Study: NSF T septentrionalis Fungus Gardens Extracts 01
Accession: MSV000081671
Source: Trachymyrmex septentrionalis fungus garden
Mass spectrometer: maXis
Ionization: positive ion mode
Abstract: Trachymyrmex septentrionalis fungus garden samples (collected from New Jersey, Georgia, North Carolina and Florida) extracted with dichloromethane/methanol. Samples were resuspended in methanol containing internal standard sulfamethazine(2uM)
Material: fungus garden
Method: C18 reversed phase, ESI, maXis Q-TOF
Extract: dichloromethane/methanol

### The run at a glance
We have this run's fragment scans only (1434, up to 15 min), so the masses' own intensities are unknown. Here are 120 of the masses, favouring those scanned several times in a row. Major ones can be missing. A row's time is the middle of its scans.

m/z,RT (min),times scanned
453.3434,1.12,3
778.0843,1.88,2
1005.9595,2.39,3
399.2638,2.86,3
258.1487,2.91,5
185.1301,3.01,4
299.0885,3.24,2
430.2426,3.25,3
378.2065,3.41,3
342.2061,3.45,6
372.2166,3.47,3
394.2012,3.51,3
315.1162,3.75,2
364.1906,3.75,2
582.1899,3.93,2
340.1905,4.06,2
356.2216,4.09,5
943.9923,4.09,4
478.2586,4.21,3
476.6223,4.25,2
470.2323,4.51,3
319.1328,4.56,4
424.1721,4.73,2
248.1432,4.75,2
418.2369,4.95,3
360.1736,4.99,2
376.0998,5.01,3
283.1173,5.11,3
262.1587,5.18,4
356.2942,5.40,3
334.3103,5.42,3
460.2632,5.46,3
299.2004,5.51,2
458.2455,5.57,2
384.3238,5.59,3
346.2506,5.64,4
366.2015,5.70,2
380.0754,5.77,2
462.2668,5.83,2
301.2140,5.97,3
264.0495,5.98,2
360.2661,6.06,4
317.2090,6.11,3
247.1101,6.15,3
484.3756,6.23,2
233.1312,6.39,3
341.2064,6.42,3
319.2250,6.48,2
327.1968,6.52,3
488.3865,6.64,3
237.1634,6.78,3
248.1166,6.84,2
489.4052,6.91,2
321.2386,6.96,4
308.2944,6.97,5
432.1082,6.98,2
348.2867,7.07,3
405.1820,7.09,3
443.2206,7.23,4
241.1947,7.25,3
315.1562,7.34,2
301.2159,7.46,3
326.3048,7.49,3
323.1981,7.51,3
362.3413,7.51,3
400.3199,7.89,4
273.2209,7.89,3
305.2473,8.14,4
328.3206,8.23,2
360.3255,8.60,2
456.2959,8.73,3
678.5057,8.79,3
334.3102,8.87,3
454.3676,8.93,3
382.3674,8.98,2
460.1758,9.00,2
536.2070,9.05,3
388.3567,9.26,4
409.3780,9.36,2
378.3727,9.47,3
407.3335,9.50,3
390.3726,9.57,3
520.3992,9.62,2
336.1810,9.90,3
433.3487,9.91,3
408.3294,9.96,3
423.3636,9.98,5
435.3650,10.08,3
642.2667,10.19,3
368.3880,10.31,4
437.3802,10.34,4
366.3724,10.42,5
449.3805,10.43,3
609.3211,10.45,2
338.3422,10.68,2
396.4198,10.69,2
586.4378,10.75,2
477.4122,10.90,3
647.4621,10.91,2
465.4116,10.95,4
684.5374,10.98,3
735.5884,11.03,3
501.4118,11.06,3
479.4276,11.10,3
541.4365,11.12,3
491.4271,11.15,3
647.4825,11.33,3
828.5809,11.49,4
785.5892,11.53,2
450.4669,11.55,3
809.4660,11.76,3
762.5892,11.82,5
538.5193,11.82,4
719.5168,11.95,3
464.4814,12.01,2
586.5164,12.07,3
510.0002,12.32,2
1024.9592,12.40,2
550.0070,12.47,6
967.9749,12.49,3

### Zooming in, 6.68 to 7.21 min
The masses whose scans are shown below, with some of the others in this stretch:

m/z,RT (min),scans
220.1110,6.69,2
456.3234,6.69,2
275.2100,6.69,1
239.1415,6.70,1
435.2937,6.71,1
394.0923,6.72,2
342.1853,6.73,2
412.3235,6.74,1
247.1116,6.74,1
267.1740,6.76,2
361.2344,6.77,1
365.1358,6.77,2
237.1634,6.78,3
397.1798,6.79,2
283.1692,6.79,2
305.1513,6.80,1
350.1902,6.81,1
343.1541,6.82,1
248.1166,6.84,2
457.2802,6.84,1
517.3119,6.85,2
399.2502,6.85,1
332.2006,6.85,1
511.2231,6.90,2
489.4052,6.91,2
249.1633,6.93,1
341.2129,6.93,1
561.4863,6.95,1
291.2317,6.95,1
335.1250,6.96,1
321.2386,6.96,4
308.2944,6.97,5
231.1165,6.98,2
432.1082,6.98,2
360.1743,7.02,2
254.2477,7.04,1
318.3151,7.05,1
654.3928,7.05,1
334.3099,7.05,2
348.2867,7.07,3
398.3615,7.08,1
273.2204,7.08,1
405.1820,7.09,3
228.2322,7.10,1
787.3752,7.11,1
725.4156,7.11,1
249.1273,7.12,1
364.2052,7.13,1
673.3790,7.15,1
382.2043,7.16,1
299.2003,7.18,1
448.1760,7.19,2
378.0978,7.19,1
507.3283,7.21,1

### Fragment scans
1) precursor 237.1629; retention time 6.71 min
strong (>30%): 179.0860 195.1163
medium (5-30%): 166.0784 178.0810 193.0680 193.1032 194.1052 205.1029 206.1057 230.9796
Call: Tentative composition C18H21+.

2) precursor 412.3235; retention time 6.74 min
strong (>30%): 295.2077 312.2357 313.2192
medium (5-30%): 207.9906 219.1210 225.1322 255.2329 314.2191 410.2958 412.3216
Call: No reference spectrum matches. Ranked ion formulas (unconfirmed): C24H46NO2S+, score 0.53. Top candidate: [M+H]+ of C24H45NO2S. If C24H46NO2S+: fragments: 313.2192 C18H33O2S+, 312.2357 C18H34NOS+.

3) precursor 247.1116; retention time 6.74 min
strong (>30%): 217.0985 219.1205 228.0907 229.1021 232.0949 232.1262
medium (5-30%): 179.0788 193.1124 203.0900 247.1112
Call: Tentative composition C18H15O+. Much of the strong signal is not assigned to this ion.

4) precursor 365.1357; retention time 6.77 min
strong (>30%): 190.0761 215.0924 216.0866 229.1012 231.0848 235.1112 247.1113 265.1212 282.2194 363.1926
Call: Fragments: 247.1113 C18H15O+, 229.1012 C18H13+. Tentative composition C20H22NaO5+.

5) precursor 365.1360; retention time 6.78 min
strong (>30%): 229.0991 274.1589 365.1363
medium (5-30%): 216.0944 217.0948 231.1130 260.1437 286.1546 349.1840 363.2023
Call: Tentative composition C20H22NaO5+.

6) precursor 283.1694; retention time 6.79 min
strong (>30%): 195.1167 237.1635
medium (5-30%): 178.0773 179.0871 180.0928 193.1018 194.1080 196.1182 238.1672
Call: Level 4: C19H23O2+.

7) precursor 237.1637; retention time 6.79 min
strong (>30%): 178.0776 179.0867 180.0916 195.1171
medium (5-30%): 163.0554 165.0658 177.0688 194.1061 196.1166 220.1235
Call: Tentative composition C18H21+.

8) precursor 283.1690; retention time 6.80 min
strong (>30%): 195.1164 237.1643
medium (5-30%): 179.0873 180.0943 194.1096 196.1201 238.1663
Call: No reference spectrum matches. Ranked ion formulas (unconfirmed): C19H23O2+, score 0.91. Mass differences fit CH2O2 to 237.1643.

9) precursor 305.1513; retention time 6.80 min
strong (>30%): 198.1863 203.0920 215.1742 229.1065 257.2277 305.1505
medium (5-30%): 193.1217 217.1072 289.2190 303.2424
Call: Tentative composition C19H22NaO2+. This ion alone may not settle the call. Much of the strong signal is not assigned to this ion.

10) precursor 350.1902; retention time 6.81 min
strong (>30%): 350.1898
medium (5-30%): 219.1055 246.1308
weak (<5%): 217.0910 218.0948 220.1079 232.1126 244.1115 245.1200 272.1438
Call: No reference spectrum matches. Ranked ion formulas (unconfirmed): C16H33NO3PS+, score 0.11. Mass differences fit C6H6 to 272.1438.

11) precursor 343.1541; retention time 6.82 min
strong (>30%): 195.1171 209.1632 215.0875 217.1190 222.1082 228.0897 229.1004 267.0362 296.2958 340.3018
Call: Peaks explained: 229.1004 C18H13+, 195.1171 C15H15+. Tentative composition C20H23O5+.

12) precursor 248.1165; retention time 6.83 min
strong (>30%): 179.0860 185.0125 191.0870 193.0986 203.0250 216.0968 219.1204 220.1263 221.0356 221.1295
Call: Tentative composition C10H19ClN3O2+. This scan alone may not settle the call. Much of the strong signal is not assigned to this ion.

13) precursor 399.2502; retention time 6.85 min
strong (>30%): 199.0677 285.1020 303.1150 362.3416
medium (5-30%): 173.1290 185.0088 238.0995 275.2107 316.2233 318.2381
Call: Tentative composition C18H40O7P+. This scan alone may not settle the call. Much of the strong signal is not assigned to this ion.

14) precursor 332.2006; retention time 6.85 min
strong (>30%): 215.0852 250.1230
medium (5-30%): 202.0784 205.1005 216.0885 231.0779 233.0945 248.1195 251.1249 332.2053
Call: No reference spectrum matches. Ranked ion formulas (unconfirmed): C23H26NO+, score 0.90. Top candidate: [M+H]+ of C23H25NO. If C23H26NO+: fragments: 250.1230 C17H16NO+, 215.0852 C17H11+.

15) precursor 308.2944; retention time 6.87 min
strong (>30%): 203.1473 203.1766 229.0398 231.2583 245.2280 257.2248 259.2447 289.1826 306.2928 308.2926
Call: Tentative composition C20H38NO+. Much of the strong signal is not assigned to this ion.

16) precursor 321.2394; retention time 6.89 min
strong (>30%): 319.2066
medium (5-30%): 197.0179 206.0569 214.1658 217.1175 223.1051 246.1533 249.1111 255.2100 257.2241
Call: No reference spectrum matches. No confident formula. Mass differences fit CH2O2 + H2O to 257.2241.

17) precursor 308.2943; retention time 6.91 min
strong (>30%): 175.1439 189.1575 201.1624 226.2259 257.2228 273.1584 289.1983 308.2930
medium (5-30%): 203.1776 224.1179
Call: Tentative composition C20H38NO+. This scan alone may not settle the call. Much of the strong signal is not assigned to this ion.

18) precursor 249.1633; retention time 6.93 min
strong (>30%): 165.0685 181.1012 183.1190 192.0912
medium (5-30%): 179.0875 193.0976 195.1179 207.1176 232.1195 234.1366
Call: Tentative composition C19H21+. Much of the strong signal is not assigned to this ion.

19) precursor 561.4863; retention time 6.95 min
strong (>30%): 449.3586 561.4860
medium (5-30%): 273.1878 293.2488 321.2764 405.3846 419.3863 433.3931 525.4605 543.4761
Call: Tentative composition C36H65O4+. This scan alone may not settle the call.

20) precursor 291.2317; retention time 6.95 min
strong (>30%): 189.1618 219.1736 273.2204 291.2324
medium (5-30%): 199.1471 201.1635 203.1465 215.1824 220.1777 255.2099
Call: The ion is C19H31O2+.

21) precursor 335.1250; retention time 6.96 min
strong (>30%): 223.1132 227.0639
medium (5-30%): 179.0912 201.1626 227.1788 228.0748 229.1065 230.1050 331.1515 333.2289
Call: Tentative composition C19H20NaO4+. May be an in-source fragment. Much of the strong signal is not assigned to this ion.

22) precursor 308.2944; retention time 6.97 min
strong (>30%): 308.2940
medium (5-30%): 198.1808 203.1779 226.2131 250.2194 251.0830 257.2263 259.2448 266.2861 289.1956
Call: Tentative composition C20H38NO+. This scan alone may not settle the call.

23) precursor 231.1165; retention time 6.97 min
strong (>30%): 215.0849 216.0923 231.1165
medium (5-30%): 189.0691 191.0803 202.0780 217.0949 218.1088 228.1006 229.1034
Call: Tentative composition C18H15+. The call may need more than this one scan.

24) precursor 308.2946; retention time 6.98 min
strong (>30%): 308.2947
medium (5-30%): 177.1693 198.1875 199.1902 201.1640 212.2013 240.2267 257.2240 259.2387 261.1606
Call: Tentative composition C20H38NO+. This scan alone may not settle the call. Much of the strong signal is not assigned to this ion.

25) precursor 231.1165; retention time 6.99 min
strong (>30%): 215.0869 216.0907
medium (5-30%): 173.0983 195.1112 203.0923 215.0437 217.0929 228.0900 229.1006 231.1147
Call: Tentative composition C18H15+. The call may need more than this one scan. Much of the strong signal is not assigned to this ion.

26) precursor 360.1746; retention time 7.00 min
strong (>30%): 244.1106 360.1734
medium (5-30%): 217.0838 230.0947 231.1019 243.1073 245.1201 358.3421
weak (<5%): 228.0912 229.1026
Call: Tentative composition C27H22N+. This ion alone may not settle the call.

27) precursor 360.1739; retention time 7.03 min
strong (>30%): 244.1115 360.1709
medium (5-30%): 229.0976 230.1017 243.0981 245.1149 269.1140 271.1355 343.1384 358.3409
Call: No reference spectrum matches. Ranked ion formulas (unconfirmed): C19H26N3O2S+, score 0.28.

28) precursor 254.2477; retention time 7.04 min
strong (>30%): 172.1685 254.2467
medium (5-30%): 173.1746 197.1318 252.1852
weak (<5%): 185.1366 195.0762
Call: The ion is C16H32NO+. This scan alone may not settle the call.
Ranked candidates for C16H31NO [M+H]+: N-cyclohexyldecanamide, CCCCCCCCCC(=O)NC1CCCCC1: 8%; N-(3-methylcyclopentyl)decanamide, CCCCCCCCCC(=O)NC1CCC(C)C1: 3%; not listed: 89%

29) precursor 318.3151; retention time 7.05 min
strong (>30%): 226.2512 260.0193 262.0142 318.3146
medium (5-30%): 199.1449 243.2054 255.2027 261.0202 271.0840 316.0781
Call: Tentative composition C22H40N+. Much of the strong signal is not assigned to this ion.

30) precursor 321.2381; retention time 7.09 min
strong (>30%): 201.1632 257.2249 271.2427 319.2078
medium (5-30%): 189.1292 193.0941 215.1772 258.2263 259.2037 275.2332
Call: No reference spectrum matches. No confident formula. Mass differences fit CH2O2 to 275.2332.

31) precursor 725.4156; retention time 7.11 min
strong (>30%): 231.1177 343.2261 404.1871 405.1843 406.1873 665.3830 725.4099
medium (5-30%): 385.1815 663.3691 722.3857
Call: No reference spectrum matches. Ranked ion formulas (unconfirmed): C44H57N2O7+, score 0.09.

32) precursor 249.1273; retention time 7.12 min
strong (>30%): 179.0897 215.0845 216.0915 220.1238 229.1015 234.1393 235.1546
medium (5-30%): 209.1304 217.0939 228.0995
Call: Tentative composition C18H17O+. This ion alone may not settle the call. Much of the strong signal is not assigned to this ion.

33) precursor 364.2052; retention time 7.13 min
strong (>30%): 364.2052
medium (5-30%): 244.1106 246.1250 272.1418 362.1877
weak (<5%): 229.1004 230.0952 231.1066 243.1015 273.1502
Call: Tentative composition C27H26N+. This scan alone may not settle the call.

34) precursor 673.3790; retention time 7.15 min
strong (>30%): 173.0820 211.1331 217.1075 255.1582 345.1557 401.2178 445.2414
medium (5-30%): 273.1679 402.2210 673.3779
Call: Tentative composition C34H57O13+. This ion alone may not settle the call.

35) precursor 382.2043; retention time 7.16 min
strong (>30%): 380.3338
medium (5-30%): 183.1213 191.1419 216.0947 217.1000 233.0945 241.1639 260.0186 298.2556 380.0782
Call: Tentative composition C20H32NO4S+. This scan alone may not settle the call.

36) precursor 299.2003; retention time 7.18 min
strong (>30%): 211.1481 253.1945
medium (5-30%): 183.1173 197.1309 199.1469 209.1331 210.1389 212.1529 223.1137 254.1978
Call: The ion is C20H27O2+. This scan alone may not settle the call.
Ranked candidates: CC(C)c1ccc2c(c1)C(O)CC1C(C)(C(=O)O)CCCC21C as [M+H-H2O]+: 7%; CC(C)c1ccc2c(c1)C=CC1C(C)(C(=O)O)CCCC21C as [M+H]+: 3%; not listed: 90%

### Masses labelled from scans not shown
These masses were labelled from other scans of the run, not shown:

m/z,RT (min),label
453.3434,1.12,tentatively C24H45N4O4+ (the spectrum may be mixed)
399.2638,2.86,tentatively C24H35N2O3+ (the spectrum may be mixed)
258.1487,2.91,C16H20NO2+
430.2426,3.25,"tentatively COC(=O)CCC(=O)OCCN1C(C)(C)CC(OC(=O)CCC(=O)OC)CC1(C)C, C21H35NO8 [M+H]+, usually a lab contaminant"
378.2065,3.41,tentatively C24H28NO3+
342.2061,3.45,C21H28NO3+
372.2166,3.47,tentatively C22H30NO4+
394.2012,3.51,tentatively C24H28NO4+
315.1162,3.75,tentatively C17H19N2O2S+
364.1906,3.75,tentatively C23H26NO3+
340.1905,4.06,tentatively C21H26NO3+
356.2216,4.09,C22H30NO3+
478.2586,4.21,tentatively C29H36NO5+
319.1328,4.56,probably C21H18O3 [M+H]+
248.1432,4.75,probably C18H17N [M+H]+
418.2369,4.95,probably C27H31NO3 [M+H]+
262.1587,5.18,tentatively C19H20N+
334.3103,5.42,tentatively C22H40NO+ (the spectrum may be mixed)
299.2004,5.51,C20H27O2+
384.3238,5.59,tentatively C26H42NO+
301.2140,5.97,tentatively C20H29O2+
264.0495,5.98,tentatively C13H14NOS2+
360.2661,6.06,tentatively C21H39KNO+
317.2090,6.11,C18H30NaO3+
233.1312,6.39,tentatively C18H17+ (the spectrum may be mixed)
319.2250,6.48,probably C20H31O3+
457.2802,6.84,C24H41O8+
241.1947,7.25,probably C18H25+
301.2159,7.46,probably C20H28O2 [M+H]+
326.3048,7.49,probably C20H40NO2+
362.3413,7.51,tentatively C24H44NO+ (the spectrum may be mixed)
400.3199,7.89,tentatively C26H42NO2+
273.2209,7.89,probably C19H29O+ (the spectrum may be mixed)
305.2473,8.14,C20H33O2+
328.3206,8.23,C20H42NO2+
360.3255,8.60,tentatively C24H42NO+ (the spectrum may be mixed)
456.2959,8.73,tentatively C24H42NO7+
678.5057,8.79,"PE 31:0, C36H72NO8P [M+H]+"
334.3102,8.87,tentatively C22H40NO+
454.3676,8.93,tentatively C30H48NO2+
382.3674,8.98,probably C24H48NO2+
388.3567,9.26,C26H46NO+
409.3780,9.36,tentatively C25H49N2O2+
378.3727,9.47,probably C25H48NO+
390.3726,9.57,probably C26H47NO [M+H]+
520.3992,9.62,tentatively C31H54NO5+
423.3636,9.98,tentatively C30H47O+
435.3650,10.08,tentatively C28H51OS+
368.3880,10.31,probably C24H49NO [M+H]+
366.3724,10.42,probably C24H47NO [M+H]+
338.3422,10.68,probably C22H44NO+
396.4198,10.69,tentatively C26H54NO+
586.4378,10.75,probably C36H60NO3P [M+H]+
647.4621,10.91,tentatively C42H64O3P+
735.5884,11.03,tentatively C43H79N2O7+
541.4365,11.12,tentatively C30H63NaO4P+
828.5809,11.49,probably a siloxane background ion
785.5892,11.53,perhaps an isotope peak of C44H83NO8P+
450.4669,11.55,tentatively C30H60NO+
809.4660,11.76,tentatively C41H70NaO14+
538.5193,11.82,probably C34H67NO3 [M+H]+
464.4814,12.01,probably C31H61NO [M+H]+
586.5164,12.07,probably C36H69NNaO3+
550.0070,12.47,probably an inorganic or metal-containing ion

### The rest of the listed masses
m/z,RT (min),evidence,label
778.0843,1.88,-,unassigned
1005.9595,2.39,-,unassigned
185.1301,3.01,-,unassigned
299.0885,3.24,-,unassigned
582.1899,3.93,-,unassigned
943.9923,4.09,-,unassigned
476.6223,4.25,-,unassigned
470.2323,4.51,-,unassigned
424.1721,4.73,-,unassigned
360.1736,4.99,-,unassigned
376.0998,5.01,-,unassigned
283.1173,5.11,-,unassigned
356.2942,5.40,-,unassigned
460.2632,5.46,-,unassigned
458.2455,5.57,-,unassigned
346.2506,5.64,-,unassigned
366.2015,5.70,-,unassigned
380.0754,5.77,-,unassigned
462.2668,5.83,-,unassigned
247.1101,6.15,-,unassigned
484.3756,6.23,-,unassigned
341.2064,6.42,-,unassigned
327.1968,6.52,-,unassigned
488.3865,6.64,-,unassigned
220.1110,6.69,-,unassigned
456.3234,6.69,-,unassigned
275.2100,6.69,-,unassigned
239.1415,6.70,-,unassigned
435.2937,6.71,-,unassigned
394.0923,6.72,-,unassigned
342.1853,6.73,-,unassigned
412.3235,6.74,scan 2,unassigned
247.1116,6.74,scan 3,tentatively C18H15O+ (the spectrum may be mixed)
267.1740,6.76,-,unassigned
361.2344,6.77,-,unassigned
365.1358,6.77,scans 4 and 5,tentatively C20H22NaO5+
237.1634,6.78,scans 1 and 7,tentatively C18H21+
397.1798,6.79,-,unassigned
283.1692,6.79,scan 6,C19H23O2+
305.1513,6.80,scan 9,tentatively C19H22NaO2+ (the spectrum may be mixed)
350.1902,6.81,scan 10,unassigned
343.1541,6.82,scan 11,tentatively C20H23O5+
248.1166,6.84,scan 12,tentatively C10H19ClN3O2+ (the spectrum may be mixed)
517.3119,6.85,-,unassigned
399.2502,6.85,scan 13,tentatively C18H40O7P+ (the spectrum may be mixed)
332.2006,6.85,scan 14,unassigned
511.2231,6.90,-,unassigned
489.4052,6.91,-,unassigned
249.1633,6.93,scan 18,tentatively C19H21+ (the spectrum may be mixed)
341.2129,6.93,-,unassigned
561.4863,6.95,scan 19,tentatively C36H65O4+
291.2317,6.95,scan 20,C19H31O2+
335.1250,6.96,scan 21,tentatively C19H20NaO4+ (the spectrum may be mixed)
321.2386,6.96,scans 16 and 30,unassigned
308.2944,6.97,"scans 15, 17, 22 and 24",tentatively C20H38NO+ (the spectrum may be mixed)
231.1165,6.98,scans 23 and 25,tentatively C18H15+
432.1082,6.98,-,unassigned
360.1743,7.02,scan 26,tentatively C27H22N+
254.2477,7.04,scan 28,probably C16H32NO+
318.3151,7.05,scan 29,tentatively C22H40N+ (the spectrum may be mixed)
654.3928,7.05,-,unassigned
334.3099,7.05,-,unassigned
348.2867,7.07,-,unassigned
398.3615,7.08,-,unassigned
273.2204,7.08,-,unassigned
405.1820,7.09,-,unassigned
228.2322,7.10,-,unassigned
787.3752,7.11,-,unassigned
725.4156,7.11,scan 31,unassigned
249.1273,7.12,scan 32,tentatively C18H17O+ (the spectrum may be mixed)
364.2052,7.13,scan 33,tentatively C27H26N+
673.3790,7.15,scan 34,tentatively C34H57O13+
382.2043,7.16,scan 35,tentatively C20H32NO4S+
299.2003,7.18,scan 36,probably C20H27O2+
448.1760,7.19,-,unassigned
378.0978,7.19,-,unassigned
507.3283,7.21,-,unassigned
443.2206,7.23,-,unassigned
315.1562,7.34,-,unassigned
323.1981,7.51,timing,probably [M+Na]+ of the molecule that gives 301.2159 (C20H28O2)
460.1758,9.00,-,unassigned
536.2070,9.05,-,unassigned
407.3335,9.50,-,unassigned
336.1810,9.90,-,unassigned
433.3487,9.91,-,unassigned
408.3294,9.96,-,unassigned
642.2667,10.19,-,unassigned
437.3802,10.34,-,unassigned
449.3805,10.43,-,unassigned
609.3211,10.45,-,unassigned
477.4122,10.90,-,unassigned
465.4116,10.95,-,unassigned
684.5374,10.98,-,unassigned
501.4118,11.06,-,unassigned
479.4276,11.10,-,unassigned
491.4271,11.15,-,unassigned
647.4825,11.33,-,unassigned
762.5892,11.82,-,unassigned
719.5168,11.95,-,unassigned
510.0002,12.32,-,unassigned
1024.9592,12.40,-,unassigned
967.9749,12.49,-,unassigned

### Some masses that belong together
- At 7.46 min, 2 masses probably come from one molecule, C20H28O2: 301.2159 [M+H]+ and 323.1981 [M+Na]+.